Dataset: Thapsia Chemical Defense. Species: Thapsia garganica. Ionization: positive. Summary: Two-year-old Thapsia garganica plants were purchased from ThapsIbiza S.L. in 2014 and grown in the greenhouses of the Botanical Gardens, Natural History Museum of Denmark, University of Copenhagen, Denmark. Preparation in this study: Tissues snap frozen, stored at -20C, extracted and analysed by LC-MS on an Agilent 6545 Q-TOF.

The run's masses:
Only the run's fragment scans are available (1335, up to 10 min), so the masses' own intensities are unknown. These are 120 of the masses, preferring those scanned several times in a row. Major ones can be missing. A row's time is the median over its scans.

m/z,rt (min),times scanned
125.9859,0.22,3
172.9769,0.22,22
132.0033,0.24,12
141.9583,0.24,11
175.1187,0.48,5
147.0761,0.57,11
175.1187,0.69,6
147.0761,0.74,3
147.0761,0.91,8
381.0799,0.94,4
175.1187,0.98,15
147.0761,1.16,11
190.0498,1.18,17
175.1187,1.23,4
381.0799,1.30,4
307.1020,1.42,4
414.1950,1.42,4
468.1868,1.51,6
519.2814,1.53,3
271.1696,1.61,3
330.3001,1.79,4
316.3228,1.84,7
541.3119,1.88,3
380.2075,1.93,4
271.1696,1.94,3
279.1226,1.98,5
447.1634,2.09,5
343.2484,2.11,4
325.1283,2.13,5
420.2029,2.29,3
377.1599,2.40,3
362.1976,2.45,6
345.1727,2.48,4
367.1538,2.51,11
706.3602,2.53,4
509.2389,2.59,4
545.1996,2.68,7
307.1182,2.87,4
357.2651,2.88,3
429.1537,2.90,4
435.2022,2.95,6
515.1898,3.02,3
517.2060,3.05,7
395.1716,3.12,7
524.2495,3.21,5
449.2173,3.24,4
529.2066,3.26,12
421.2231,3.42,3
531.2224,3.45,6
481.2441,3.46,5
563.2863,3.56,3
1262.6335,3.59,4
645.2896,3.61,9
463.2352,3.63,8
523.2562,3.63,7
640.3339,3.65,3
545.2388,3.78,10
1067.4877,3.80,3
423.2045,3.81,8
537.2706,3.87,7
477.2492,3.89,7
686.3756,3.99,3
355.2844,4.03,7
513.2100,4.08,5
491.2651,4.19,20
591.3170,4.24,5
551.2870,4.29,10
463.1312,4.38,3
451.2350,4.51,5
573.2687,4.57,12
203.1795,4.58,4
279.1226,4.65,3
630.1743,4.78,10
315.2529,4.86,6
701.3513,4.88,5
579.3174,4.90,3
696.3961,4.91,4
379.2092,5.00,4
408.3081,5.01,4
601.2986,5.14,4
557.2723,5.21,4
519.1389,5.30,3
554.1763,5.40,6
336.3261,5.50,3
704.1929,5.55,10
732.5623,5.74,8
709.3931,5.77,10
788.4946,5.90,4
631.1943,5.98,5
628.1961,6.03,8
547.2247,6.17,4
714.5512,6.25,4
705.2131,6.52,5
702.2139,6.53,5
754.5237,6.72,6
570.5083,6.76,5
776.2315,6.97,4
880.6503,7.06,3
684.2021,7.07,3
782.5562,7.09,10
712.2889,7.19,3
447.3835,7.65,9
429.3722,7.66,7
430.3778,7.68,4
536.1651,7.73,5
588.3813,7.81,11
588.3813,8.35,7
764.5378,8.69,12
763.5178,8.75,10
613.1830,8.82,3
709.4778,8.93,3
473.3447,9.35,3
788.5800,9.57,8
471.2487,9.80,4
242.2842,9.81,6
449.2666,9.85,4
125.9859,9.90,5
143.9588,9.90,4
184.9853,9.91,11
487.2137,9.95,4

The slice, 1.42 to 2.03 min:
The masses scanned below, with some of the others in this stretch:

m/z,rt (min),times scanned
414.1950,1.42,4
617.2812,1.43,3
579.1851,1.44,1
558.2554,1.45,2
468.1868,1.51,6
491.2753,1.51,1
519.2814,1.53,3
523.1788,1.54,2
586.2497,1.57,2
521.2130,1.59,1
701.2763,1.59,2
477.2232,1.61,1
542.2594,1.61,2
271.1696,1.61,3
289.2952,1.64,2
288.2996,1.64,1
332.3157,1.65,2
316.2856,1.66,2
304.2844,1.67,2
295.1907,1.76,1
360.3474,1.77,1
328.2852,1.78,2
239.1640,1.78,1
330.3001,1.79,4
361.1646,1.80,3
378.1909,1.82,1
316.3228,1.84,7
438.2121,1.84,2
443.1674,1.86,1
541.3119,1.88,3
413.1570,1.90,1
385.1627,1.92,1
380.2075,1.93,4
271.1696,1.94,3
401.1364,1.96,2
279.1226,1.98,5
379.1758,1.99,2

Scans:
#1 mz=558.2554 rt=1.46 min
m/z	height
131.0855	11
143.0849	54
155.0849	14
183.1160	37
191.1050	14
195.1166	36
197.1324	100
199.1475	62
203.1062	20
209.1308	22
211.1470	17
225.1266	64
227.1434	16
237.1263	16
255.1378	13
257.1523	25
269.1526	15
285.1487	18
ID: Ion C26H40NO12+, likely [M+NH4]+ of C26H36O12; structure open. Confidence 0.92.
Peak assignments: 131.0855 = C10H11+ | 143.0849 = C11H11+ | 155.0849 = C12H11+ | 183.1160 = C14H15+ | 195.1166 = C15H15+ | 197.1324 = C15H17+ | 199.1475 = C15H19+ | 203.1062 = C13H15O2+ | 209.1308 = C16H17+ | 211.1470 = C16H19+ | 225.1266 = C16H17O+ | 227.1434 = C16H19O+ | 237.1263 = C17H17O+ | 255.1378 = C17H19O2+ | 257.1523 = C17H21O2+ | 269.1526 = C18H21O2+ | 285.1487 = C18H21O3+

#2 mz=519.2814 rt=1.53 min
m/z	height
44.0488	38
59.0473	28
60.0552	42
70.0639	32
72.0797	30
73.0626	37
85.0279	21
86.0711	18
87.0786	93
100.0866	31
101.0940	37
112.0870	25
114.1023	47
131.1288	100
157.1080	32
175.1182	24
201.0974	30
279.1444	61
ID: Fragments with one fitting formula: 131.1288 C5H15N4+, 100.0866 C4H10N3+, 85.0279 C4H5O2+, 72.0797 C4H10N+, 44.0488 C2H6N+.

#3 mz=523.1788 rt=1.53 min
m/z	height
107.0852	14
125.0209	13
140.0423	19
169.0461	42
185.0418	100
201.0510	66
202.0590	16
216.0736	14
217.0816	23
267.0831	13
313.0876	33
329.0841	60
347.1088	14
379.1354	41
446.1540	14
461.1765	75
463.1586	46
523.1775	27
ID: Ion C23H32NaO12+, likely [M+Na]+ of C23H32O12; structure open. Confidence 0.99.
Structure candidates for C23H32O12 [M+Na]+, most likely first: 20% C=CCc1cc(OC)c(OC2OC(COC(=O)CC(C)(O)CC(=O)O)C(O)C(O)C2O)c(OC)c1 (in silico) | 80% other
Peak assignments: 107.0852 = C8H11+ | 125.0209 = C4H6NaO3+ | 169.0461 = C6H10NaO4+ | 185.0418 = C6H10NaO5+ | 201.0510 = C10H10NaO3+ | 202.0590 = C10H11NaO3+• | 267.0831 = C11H16NaO6+ | 313.0876 = C12H18NaO8+ | 347.1088 = C16H20NaO7+ | 379.1354 = C17H24NaO8+ | 461.1765 = C22H30NaO9+ | 523.1775 = C23H32NaO12+ precursor

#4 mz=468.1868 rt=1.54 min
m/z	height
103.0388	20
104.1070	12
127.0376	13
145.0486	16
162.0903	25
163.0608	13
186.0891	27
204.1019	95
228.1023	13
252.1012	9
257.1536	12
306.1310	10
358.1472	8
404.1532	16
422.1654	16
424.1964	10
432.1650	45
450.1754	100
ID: Ion C22H30NO10+, likely [M+H]+ of C22H29NO10; structure open. Confidence 0.94.
Structure candidates for C22H29NO10 [M+H]+, most likely first: 22% CC(O)(CC(=O)O)CC(=O)OCC1OC(OCCc2c[nH]c3ccccc23)C(O)C(O)C1O (in silico) | 78% other
Peak assignments: 103.0388 = C4H7O3+ | 104.1070 = C5H14NO+ | 145.0486 = C6H9O4+ | 162.0903 = C10H12NO+ | 204.1019 = C12H14NO2+ | 228.1023 = C14H14NO2+ | 252.1012 = C16H14NO2+ | 257.1536 = C17H21O2+ | 358.1472 = C16H24NO8+ | 404.1532 = C17H26NO10+ | 424.1964 = C21H30NO8+ | 432.1650 = C22H26NO8+ | 450.1754 = C22H28NO9+

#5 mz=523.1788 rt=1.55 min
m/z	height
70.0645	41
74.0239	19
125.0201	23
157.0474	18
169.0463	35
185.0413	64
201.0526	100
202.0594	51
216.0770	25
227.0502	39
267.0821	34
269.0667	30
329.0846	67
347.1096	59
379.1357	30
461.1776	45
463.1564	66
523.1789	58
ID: Neutral losses: C2H4O2 to 463.1564. Fragments with one fitting formula: 74.0239 C2H4NO2+, 70.0645 C4H8N+.

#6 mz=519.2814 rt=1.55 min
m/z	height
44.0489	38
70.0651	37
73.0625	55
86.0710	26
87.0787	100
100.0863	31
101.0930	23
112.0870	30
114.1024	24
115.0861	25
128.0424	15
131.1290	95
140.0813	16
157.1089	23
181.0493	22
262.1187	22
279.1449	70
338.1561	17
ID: Fragments with one fitting formula: 140.0813 C6H10N3O+, 131.1290 C5H15N4+, 115.0861 C5H11N2O+, 100.0863 C4H10N3+, 86.0710 C3H8N3+, 70.0651 C4H8N+, 44.0489 C2H6N+.

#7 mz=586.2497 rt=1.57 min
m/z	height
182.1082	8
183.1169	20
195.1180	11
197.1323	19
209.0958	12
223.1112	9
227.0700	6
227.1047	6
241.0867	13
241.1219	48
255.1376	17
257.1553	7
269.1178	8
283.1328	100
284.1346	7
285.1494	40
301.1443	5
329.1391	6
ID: Ion C27H40NO13+, likely [M+NH4]+ of C27H36O13; structure open. Confidence 0.77.
Peak assignments: 183.1169 = C14H15+ | 197.1323 = C15H17+ | 209.0958 = C15H13O+ | 223.1112 = C16H15O+ | 227.0700 = C14H11O3+ | 241.0867 = C15H13O3+ | 241.1219 = C16H17O2+ | 255.1376 = C17H19O2+ | 269.1178 = C17H17O3+ | 283.1328 = C18H19O3+ | 285.1494 = C18H21O3+ | 301.1443 = C18H21O4+ | 329.1391 = C19H21O5+

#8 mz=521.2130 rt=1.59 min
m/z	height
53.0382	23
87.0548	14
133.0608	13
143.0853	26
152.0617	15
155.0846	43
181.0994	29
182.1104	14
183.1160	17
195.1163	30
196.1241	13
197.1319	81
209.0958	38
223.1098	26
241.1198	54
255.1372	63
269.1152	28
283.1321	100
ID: Fragments with one fitting formula: 155.0846 C12H11+, 143.0853 C11H11+, 87.0548 C3H7N2O+, 53.0382 C4H5+.

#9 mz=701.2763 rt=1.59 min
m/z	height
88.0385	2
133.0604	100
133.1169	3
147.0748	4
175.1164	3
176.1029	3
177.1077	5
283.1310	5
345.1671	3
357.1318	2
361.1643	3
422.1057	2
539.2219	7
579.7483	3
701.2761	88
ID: Best ion formula, uncertain: C38H43Cl2N6O3+. Confidence 0.58.
Structure candidates for C38H42Cl2N6O3 [M+H]+, most likely first: 27% Cc1cc(C)cc(C(=O)N2CCN(C(=O)CCN3CC4CC3CN4C(=O)C(Cc3ccccc3)NCC#N)C(c3ccc(Cl)c(Cl)c3)C2)c1 | 73% other
Peak assignments: 133.0604 = C4H9N2O3+ | 701.2761 = C38H43Cl2N6O3+ precursor

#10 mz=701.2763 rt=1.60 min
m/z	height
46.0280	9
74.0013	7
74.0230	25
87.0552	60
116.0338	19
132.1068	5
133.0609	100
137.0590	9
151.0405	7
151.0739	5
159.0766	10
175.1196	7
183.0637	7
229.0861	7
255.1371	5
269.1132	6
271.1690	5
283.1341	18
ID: Fragments with one fitting formula: 116.0338 C4H6NO3+, 87.0552 C3H7N2O+, 74.0230 C2H4NO2+.

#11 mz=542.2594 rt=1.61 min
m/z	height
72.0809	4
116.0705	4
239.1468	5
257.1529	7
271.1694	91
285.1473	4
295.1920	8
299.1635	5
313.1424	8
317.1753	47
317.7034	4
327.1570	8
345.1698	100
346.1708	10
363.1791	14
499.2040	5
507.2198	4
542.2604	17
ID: Ion C26H40NO11+, likely [M+NH4]+ of C26H36O11; structure open. Confidence 0.76.
Peak assignments: 257.1529 = C17H21O2+ | 271.1694 = C18H23O2+ | 285.1473 = C18H21O3+ | 299.1635 = C19H23O3+ | 317.1753 = C19H25O4+ | 345.1698 = C20H25O5+ | 363.1791 = C20H27O6+ | 542.2604 = C26H40NO11+ precursor

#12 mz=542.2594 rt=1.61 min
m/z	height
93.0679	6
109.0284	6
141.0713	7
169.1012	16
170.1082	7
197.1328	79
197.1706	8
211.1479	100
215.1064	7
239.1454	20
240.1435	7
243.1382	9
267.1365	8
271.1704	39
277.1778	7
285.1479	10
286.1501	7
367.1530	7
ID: Best ion formula, uncertain: C26H40NO11+. Confidence 0.83.
Peak assignments: 109.0284 = C6H5O2+ | 169.1012 = C13H13+ | 197.1328 = C15H17+ | 211.1479 = C16H19+ | 215.1064 = C14H15O2+ | 240.1435 = C9H22NO6+ | 243.1382 = C16H19O2+ | 267.1365 = C18H19O2+ | 277.1778 = C17H25O3+ | 285.1479 = C18H21O3+ | 286.1501 = C10H24NO8+

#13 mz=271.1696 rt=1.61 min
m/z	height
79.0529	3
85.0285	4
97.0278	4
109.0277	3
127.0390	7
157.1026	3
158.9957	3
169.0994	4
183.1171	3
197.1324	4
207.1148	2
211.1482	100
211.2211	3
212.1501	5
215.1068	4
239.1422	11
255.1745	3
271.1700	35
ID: Best ion formula, uncertain: C18H23O2+. Confidence 0.66.
Peak assignments: 85.0285 = C4H5O2+ | 97.0278 = C5H5O2+ | 211.1482 = C16H19+ | 239.1422 = C17H19O+ | 271.1700 = C18H23O2+ precursor

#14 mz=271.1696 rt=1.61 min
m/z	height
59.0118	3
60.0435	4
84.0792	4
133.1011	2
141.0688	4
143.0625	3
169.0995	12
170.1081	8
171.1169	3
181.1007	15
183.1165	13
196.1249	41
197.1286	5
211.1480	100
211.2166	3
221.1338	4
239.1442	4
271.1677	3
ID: Best ion formula, uncertain: C18H23O2+. Confidence 0.66.
Peak assignments: 181.1007 = C14H13+ | 183.1165 = C14H15+ | 196.1249 = C15H16+• | 211.1480 = C16H19+ | 271.1677 = C18H23O2+ precursor

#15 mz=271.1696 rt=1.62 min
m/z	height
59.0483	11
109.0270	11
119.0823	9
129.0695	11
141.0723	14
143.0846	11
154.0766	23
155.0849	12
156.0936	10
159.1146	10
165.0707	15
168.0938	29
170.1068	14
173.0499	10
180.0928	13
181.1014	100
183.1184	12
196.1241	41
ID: Ion C18H23O2+, likely [M+H]+ of C18H22O2; structure open. Confidence 0.72.
Peak assignments: 59.0483 = C3H7O+ | 129.0695 = C10H9+ | 143.0846 = C11H11+ | 154.0766 = C12H10+• | 155.0849 = C12H11+ | 156.0936 = C12H12+• | 168.0938 = C13H12+• | 180.0928 = C14H12+• | 181.1014 = C14H13+ | 196.1241 = C15H16+•

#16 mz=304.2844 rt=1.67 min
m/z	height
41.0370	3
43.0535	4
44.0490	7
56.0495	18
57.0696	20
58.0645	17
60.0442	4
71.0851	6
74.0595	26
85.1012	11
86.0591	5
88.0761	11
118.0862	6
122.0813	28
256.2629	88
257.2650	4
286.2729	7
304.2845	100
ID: Ion formula C17H38NO3+; adduct and structure open. Confidence 0.98. Class: Organonitrogen compounds.
Peak assignments: 43.0535 = C3H7+ | 44.0490 = C2H6N+ | 56.0495 = C3H6N+ | 57.0696 = C4H9+ | 58.0645 = C3H8N+ | 60.0442 = C2H6NO+ | 71.0851 = C5H11+ | 74.0595 = C3H8NO+ | 85.1012 = C6H13+ | 86.0591 = C4H8NO+ | 88.0761 = C4H10NO+ | 118.0862 = C5H12NO2+ | 122.0813 = C4H12NO3+ | 256.2629 = C16H34NO+ | 286.2729 = C17H36NO2+ | 304.2845 = C17H38NO3+ precursor

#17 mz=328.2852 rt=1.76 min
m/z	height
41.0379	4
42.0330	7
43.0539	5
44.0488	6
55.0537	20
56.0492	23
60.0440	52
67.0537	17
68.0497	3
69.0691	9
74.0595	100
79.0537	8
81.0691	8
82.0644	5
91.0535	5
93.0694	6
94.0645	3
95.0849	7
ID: Level 3: related to the [M+H]+ ion of 3-hydroxyhexadecanoyl serine, CCCCCCCCCCCCCC(O)CC(=O)NC(CO)C(=O)O, with -O2 (-31.9898 Da). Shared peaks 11, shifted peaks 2. That gives C19H37NO3 ([M+H]+). The scaffold is a hypothesis.
Peak assignments: 55.0537 = C4H7+ | 56.0492 = C3H6N+ | 60.0440 = C2H6NO+ | 67.0537 = C5H7+ | 69.0691 = C5H9+ | 74.0595 = C3H8NO+ | 81.0691 = C6H9+ | 93.0694 = C7H9+ | 95.0849 = C7H11+

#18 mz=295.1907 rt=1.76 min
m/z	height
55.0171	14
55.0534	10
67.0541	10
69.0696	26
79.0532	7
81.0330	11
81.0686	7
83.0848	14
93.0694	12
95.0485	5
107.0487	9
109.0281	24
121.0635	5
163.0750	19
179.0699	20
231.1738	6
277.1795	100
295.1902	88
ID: Ion C17H27O4+, likely [M+H]+ of C17H26O4; structure open. Confidence 0.88.
Peak assignments: 55.0171 = C3H3O+ | 55.0534 = C4H7+ | 67.0541 = C5H7+ | 69.0696 = C5H9+ | 79.0532 = C6H7+ | 81.0330 = C5H5O+ | 83.0848 = C6H11+ | 93.0694 = C7H9+ | 95.0485 = C6H7O+ | 107.0487 = C7H7O+ | 109.0281 = C6H5O2+ | 121.0635 = C8H9O+ | 163.0750 = C10H11O2+ | 179.0699 = C10H11O3+ | 231.1738 = C16H23O+ | 277.1795 = C17H25O3+ | 295.1902 = C17H27O4+ precursor

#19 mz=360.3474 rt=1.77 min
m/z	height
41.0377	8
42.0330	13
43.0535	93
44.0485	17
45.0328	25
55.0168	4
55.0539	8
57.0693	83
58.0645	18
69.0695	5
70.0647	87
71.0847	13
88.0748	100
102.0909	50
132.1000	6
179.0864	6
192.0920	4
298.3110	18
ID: Ion formula C21H46NO3+; adduct and structure open. Confidence 0.96. Class: Organonitrogen compounds.
Structure candidates for C21H46NO3 [M]+, most likely first: 15% CCCCCCCCCCCCCCC[N+](CCO)(CCO)CCO (in silico) | 85% other
Peak assignments: 41.0377 = C3H5+ | 42.0330 = C2H4N+ | 43.0535 = C3H7+ | 44.0485 = C2H6N+ | 45.0328 = C2H5O+ | 55.0168 = C3H3O+ | 55.0539 = C4H7+ | 57.0693 = C4H9+ | 58.0645 = C3H8N+ | 69.0695 = C5H9+ | 70.0647 = C4H8N+ | 71.0847 = C5H11+ | 88.0748 = C4H10NO+ | 102.0909 = C5H12NO+ | 298.3110 = C19H40NO+

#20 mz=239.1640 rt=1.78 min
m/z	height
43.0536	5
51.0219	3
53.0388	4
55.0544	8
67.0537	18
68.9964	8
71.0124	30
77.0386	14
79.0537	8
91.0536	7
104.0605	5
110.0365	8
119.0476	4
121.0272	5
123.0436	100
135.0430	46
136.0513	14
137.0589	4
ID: Ion C14H23O3+, likely [M+H]+ of C14H22O3; structure open. Confidence 0.98.
Peak assignments: 43.0536 = C3H7+ | 55.0544 = C4H7+ | 67.0537 = C5H7+ | 68.9964 = C3HO2+ | 71.0124 = C3H3O2+ | 77.0386 = C6H5+ | 79.0537 = C6H7+ | 91.0536 = C7H7+ | 121.0272 = C7H5O2+ | 123.0436 = C7H7O2+ | 136.0513 = C8H8O2+• | 137.0589 = C8H9O2+

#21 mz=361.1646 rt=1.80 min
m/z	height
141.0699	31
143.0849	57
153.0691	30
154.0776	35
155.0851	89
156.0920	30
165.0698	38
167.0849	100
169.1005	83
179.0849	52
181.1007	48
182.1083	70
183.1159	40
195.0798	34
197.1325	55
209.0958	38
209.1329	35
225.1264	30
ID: Formula C20H24O6 ([M+H]+), rings plus double bonds: 9. No structure assigned.
Peak assignments: 141.0699 = C11H9+ | 143.0849 = C11H11+ | 153.0691 = C12H9+ | 154.0776 = C12H10+• | 155.0851 = C12H11+ | 156.0920 = C12H12+• | 165.0698 = C13H9+ | 167.0849 = C13H11+ | 169.1005 = C13H13+ | 179.0849 = C14H11+ | 181.1007 = C14H13+ | 182.1083 = C14H14+• | 183.1159 = C14H15+ | 195.0798 = C14H11O+ | 197.1325 = C15H17+ | 209.0958 = C15H13O+ | 209.1329 = C16H17+ | 225.1264 = C16H17O+

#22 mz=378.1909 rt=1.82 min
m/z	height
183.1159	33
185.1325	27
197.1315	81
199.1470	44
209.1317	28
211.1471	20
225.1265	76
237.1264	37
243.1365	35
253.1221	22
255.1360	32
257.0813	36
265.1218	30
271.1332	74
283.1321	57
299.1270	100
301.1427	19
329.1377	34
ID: Elutes with scan 21, and together they fit one molecule, C20H24O6, as [M+H]+ there and [M+NH4]+ here. That would make the ion C20H28NO6+.
Peak assignments: 183.1159 = C14H15+ | 185.1325 = C14H17+ | 197.1315 = C15H17+ | 199.1470 = C15H19+ | 209.1317 = C16H17+ | 211.1471 = C16H19+ | 225.1265 = C16H17O+ | 237.1264 = C17H17O+ | 243.1365 = C16H19O2+ | 253.1221 = C17H17O2+ | 255.1360 = C17H19O2+ | 265.1218 = C18H17O2+ | 271.1332 = C17H19O3+ | 283.1321 = C18H19O3+ | 299.1270 = C18H19O4+ | 301.1427 = C18H21O4+ | 329.1377 = C19H21O5+

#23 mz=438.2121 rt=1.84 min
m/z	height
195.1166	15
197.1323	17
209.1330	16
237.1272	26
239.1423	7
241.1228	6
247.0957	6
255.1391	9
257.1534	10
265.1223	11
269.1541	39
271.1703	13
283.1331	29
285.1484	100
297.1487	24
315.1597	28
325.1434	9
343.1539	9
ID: Ion C22H32NO8+, likely [M+NH4]+ of C22H28O8; structure open. Confidence 0.98.
Peak assignments: 195.1166 = C15H15+ | 197.1323 = C15H17+ | 209.1330 = C16H17+ | 237.1272 = C17H17O+ | 239.1423 = C17H19O+ | 241.1228 = C16H17O2+ | 247.0957 = C14H15O4+ | 257.1534 = C17H21O2+ | 269.1541 = C18H21O2+ | 285.1484 = C18H21O3+ | 297.1487 = C19H21O3+ | 315.1597 = C19H23O4+ | 325.1434 = C20H21O4+ | 343.1539 = C20H23O5+

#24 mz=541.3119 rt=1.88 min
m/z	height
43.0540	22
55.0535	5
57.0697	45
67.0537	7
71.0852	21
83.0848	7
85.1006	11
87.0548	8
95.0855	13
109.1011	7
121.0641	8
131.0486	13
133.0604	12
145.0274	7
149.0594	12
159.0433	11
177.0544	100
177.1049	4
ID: Fragments with one fitting formula: 109.1011 C8H13+, 95.0855 C7H11+, 87.0548 C3H7N2O+, 85.1006 C6H13+, 83.0848 C6H11+, 71.0852 C5H11+, 67.0537 C5H7+, 57.0697 C4H9+, 43.0540 C3H7+. Candidate ion formulas, none certain: C27H45N2O9+ 0.30.

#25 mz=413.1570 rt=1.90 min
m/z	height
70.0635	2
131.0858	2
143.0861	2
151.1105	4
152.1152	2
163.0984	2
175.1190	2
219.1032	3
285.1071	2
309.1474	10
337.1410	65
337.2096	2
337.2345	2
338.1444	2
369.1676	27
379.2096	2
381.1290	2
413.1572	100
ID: Ion C21H26NaO7+, likely [M+Na]+ of C21H26O7; structure open. Confidence 0.92.
Peak assignments: 151.1105 = C10H15O+ | 309.1474 = C20H21O3+ | 369.1676 = C20H26NaO5+ | 413.1572 = C21H26NaO7+ precursor

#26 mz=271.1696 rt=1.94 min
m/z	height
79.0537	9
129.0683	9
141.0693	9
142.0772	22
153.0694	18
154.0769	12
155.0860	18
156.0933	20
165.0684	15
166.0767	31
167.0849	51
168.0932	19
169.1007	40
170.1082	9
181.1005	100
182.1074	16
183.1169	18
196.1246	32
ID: Best ion formula, uncertain: C18H23O2+. Confidence 0.81.
Peak assignments: 79.0537 = C6H7+ | 141.0693 = C11H9+ | 142.0772 = C11H10+• | 153.0694 = C12H9+ | 154.0769 = C12H10+• | 155.0860 = C12H11+ | 156.0933 = C12H12+• | 166.0767 = C13H10+• | 167.0849 = C13H11+ | 168.0932 = C13H12+• | 169.1007 = C13H13+ | 181.1005 = C14H13+ | 183.1169 = C14H15+ | 196.1246 = C15H16+•

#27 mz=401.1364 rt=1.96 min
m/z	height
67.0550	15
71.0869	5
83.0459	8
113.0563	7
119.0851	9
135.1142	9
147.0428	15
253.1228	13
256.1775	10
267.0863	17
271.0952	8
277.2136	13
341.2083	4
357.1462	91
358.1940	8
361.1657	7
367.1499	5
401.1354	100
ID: Neutral losses: CO2 to 357.1462. Fragments with one fitting formula: 119.0851 C9H11+.

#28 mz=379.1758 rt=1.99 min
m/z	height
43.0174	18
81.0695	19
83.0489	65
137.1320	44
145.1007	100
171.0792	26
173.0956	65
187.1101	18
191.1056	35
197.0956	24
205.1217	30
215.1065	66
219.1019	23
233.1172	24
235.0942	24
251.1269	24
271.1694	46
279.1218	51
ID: Ion C20H27O7+, likely [M+H]+ of C20H26O7; structure open. Confidence 0.91.
Peak assignments: 43.0174 = C2H3O+ | 81.0695 = C6H9+ | 83.0489 = C5H7O+ | 137.1320 = C10H17+ | 145.1007 = C11H13+ | 171.0792 = C12H11O+ | 173.0956 = C12H13O+ | 191.1056 = C12H15O2+ | 197.0956 = C14H13O+ | 205.1217 = C13H17O2+ | 215.1065 = C14H15O2+ | 219.1019 = C13H15O3+ | 233.1172 = C14H17O3+ | 251.1269 = C14H19O4+ | 271.1694 = C18H23O2+ | 279.1218 = C15H19O5+

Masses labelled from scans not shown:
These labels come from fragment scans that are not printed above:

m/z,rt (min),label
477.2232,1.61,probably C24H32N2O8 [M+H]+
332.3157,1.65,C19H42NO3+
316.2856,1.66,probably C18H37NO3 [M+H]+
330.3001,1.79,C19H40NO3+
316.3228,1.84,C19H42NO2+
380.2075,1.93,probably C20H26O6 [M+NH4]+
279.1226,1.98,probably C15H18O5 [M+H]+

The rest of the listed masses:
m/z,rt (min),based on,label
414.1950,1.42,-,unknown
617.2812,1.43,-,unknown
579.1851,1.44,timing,probably [M+K]+ of the molecule that gives 558.2554 (C26H36O12)
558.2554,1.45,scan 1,probably C26H36O12 [M+NH4]+
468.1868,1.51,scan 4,probably C22H29NO10 [M+H]+
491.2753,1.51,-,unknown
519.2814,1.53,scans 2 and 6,unknown
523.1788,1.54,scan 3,probably C23H32O12 [M+Na]+
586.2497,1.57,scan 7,probably C27H36O13 [M+NH4]+
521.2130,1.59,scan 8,unknown
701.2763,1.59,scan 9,tentatively C38H43Cl2N6O3+
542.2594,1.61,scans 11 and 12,probably C26H36O11 [M+NH4]+
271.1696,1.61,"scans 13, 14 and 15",probably C18H22O2 [M+H]+
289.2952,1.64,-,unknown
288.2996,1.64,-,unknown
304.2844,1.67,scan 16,C17H38NO3+
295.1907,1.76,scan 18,probably C17H26O4 [M+H]+
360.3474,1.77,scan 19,C21H46NO3+
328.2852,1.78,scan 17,probably C19H37NO3 [M+H]+
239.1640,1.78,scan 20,probably C14H22O3 [M+H]+
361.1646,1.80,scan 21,probably C20H24O6 [M+H]+
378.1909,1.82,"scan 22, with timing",probably [M+NH4]+ of the molecule that gives 361.1646 (C20H24O6)
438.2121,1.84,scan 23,probably C22H28O8 [M+NH4]+
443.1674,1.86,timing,probably [M+Na]+ of the molecule that gives 438.2121 (C22H28O8)
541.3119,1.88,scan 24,unknown
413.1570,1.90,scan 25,probably C21H26O7 [M+Na]+
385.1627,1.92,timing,probably [M+Na]+ of the molecule that gives 380.2075 (C20H26O6)
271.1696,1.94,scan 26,tentatively C18H23O2+
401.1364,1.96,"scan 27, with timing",probably [M+K]+ of the molecule that gives 380.2075 (C20H26O6)
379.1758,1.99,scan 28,probably C20H26O7 [M+H]+

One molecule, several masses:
- At 1.45 min, 2 masses probably come from one molecule, C26H36O12: 558.2554 [M+NH4]+ and 579.1851 [M+K]+.
- At 1.80 min, 2 masses probably come from one molecule, C20H24O6: 361.1646 [M+H]+ and 378.1909 [M+NH4]+.
- At 1.84 min, 2 masses probably come from one molecule, C22H28O8: 438.2121 [M+NH4]+ and 443.1674 [M+Na]+.
- At 1.93 min, 3 masses probably come from one molecule, C20H26O6: 380.2075 [M+NH4]+, 385.1627 [M+Na]+ and 401.1364 [M+K]+.